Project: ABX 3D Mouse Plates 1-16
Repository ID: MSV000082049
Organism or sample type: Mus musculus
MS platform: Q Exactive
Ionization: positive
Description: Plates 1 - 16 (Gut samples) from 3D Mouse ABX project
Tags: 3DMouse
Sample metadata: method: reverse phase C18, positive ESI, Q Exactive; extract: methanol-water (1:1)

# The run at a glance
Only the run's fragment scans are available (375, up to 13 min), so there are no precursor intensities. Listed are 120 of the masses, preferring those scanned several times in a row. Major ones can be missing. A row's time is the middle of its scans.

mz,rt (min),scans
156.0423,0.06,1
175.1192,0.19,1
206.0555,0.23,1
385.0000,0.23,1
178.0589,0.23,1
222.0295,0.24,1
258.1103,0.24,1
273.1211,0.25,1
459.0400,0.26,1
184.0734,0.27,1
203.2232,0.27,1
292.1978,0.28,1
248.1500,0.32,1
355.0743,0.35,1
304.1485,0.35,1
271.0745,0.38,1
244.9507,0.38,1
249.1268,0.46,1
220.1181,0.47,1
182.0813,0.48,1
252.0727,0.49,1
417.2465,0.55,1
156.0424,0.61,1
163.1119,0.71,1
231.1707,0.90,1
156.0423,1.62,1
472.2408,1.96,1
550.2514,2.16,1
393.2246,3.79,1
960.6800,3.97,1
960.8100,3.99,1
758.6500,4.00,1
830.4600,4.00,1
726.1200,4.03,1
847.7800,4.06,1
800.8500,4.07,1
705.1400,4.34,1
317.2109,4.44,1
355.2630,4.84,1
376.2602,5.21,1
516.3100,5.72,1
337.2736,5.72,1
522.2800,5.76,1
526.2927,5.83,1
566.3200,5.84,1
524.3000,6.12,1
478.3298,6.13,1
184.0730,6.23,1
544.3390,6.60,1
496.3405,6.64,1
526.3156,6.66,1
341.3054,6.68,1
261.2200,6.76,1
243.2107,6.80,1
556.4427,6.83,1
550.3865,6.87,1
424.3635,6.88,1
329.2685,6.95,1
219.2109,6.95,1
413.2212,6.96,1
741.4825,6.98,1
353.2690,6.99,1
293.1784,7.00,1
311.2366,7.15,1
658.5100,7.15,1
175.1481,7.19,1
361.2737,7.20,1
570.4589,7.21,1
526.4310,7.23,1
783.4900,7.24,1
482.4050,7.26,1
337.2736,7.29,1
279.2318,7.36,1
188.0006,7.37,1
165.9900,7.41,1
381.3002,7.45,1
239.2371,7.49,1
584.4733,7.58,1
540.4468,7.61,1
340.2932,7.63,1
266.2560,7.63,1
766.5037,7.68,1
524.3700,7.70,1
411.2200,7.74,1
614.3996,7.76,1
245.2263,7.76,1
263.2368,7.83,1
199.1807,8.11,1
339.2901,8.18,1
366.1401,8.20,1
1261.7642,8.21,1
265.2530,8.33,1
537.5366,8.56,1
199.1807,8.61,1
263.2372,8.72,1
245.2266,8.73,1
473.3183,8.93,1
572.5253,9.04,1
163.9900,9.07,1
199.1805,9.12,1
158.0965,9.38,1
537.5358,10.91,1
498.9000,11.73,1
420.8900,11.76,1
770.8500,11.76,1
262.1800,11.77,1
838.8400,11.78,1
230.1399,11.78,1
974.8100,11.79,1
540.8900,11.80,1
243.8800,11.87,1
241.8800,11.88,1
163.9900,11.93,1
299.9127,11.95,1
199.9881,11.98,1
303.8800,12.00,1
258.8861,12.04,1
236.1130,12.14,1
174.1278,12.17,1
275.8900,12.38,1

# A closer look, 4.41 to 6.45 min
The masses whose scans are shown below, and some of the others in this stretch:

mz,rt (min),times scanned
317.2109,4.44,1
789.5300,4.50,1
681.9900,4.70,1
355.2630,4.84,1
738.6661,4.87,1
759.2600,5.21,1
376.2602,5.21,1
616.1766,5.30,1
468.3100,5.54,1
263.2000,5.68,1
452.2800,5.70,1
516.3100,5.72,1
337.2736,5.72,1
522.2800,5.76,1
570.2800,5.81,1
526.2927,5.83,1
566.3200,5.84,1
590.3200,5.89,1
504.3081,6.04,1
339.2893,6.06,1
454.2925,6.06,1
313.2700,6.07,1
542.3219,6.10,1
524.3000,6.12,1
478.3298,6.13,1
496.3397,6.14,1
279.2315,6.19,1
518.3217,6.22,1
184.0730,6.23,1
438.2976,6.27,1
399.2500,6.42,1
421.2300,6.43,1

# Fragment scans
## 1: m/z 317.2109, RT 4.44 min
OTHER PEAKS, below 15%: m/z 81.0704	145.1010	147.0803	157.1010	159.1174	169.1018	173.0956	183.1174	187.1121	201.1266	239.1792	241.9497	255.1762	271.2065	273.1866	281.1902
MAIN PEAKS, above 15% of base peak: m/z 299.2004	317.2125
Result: The ion is C20H29O3+. Estimated probability 1.00.

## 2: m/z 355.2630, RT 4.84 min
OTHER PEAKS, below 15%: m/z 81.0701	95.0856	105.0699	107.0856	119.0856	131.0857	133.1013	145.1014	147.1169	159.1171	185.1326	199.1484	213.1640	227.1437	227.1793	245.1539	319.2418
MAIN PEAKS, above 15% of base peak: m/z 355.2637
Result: The ion is C24H35O2+. Estimated probability 1.00. Class: Steroids and steroid derivatives.

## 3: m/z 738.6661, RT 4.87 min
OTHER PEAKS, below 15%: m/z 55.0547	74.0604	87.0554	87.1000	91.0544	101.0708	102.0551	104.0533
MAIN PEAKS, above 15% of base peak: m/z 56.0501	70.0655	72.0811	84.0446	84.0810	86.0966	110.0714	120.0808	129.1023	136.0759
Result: Fragments with one fitting formula: 129.1023 C6H13N2O+, 86.0966 C5H12N+, 84.0810 C5H10N+, 72.0811 C4H10N+, 70.0655 C4H8N+. Commonly read as 86.0966 (leucine or isoleucine immonium), 84.0810 (lysine or pipecolate immonium), 70.0655 (proline immonium), though other structures fit. Formula: undetermined. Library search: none.

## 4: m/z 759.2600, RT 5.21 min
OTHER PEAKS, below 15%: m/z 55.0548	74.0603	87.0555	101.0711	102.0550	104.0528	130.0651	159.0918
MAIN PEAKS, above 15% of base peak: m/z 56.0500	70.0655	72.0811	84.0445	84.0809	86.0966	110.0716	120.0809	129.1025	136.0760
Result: Level 4: C28H46N4O18S | [M+H]+.

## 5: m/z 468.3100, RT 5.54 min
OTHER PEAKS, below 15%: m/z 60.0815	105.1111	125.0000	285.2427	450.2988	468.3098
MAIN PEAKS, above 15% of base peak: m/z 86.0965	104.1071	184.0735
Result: Fragments are those of a lysophosphatidylcholine. Mass fits LPC 14:0, C22H46NO7P, as [M+H]+.

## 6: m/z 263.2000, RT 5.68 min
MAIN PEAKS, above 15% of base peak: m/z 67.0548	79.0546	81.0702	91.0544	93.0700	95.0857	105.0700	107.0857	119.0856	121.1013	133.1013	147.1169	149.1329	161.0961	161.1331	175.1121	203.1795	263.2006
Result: The ion is C17H27O2+. Estimated probability 1.00.

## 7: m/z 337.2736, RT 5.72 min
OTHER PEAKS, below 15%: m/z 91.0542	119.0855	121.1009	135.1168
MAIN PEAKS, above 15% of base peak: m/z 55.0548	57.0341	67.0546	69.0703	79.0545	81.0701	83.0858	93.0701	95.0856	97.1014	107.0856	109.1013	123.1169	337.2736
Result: The ion is C21H37O3+. Estimated probability 1.00.

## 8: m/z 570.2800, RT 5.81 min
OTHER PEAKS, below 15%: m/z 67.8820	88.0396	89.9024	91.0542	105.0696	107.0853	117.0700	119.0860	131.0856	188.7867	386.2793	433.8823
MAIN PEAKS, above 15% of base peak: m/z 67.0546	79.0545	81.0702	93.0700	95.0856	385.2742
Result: The ion is C28H45NO9P+. Estimated probability 1.00. Class: Glycerophospholipids.

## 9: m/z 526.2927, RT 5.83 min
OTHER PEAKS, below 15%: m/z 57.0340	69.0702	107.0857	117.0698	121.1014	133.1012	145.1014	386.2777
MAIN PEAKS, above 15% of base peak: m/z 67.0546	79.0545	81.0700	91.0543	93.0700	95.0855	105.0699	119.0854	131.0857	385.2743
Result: LPE 22:6, C27H44NO7P, [M+H]+; lysophosphatidylethanolamine by its class-specific fragments.

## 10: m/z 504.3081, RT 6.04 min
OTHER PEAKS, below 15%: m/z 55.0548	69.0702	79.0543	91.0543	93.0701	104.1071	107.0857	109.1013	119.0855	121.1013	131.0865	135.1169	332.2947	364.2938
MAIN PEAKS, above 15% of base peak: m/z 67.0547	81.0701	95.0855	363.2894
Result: Fragments are those of a lysophosphatidylethanolamine. Mass fits LPE 20:3, C25H46NO7P, as [M+H]+.

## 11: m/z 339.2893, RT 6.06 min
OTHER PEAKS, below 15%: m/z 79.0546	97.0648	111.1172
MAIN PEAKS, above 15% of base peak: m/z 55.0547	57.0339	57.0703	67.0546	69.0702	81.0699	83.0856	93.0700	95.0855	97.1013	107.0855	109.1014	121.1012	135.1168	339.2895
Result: The ion is C21H39O3+. Estimated probability 1.00. Class: Glycerolipids.

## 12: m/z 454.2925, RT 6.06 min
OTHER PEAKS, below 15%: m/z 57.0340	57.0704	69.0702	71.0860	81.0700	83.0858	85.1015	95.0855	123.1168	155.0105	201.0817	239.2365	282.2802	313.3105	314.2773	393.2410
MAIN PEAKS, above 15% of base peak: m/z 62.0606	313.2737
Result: Level 3: LPE 16:0 | C21H44NO7P | [M+H]+.

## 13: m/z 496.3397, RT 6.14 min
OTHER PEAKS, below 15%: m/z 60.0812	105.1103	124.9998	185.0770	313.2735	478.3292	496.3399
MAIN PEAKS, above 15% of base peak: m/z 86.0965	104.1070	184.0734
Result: [M+H]+ of LPC 16:0, C24H50NO7P (rule-based lipid annotation). Branching and the place of the chain on the backbone are not determined.

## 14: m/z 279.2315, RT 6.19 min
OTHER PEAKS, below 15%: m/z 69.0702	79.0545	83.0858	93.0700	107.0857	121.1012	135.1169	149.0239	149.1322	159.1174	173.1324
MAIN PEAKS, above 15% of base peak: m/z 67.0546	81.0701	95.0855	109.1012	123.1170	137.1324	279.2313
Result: The ion is C18H31O2+. Estimated probability 1.00. Class: Fatty Acyls.

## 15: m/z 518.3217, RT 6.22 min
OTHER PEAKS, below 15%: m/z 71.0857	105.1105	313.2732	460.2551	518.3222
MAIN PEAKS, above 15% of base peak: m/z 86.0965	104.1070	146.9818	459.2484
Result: Appears at about the same time as scan 13, and together they fit one molecule, C24H50NO7P, as [M+H]+ there and [M+Na]+ here. LPC 16:0, C24H50NO7P, [M+Na]+ (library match). (lysophosphatidylcholine)

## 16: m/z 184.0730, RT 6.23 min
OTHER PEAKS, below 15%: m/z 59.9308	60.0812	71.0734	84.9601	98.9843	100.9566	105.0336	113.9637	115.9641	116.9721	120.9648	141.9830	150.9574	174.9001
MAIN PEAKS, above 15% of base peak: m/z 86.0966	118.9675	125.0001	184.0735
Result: The ion is C5H15NO4P+. Estimated probability 1.00. Class: Organonitrogen compounds.

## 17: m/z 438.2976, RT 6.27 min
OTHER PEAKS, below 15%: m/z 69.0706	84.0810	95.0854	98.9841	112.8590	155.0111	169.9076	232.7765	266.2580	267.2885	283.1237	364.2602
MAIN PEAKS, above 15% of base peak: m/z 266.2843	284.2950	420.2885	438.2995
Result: LPE O-16:1, C21H44NO6P, [M+H]+ (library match). (ether lysophosphatidylethanolamine)

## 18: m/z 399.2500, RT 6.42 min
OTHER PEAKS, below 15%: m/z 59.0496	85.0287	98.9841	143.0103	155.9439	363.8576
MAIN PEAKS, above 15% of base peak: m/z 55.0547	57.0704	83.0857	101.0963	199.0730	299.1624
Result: The ion is C18H40O7P+. Estimated probability 1.00. Class: Organic phosphoric acids and derivatives.

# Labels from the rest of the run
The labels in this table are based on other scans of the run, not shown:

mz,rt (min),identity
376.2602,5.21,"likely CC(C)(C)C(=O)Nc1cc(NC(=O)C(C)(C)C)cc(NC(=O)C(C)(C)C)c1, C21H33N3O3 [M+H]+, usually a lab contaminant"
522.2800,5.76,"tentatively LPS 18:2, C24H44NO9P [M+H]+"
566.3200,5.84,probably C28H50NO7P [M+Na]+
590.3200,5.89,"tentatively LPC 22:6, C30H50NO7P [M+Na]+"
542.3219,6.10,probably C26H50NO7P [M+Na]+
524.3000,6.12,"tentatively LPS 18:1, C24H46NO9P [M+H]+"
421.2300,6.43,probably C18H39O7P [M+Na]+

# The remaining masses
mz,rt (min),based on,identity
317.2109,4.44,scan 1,C20H29O3+
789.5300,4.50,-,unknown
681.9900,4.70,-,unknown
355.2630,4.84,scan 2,C24H35O2+
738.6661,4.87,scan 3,unknown
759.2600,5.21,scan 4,probably C28H46N4O18S [M+H]+
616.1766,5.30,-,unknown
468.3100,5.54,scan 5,"LPC 14:0, C22H46NO7P [M+H]+"
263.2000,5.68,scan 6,C17H27O2+
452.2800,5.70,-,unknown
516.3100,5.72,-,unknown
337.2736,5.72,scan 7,C21H37O3+
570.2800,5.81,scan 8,C28H45NO9P+
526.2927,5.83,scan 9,"LPE 22:6, C27H44NO7P [M+H]+"
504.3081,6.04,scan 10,"LPE 20:3, C25H46NO7P [M+H]+"
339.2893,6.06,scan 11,C21H39O3+
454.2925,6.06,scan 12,"LPE 16:0, C21H44NO7P [M+H]+"
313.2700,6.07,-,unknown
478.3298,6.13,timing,probably [M+H-H2O]+ of the molecule that gives 496.3397 (LPC 16:0)
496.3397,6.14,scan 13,"LPC 16:0, C24H50NO7P [M+H]+"
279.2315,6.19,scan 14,C18H31O2+
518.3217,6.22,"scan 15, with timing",probably [M+Na]+ of the molecule that gives 496.3397 (LPC 16:0)
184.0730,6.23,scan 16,C5H15NO4P+
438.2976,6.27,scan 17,"putatively LPE O-16:1, C21H44NO6P [M+H]+"
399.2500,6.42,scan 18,C18H40O7P+

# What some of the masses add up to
- At 6.14 min, 3 masses probably come from one molecule, LPC 16:0 (C24H50NO7P): 496.3397 [M+H]+, 518.3217 [M+Na]+ and 478.3298 [M+H-H2O]+.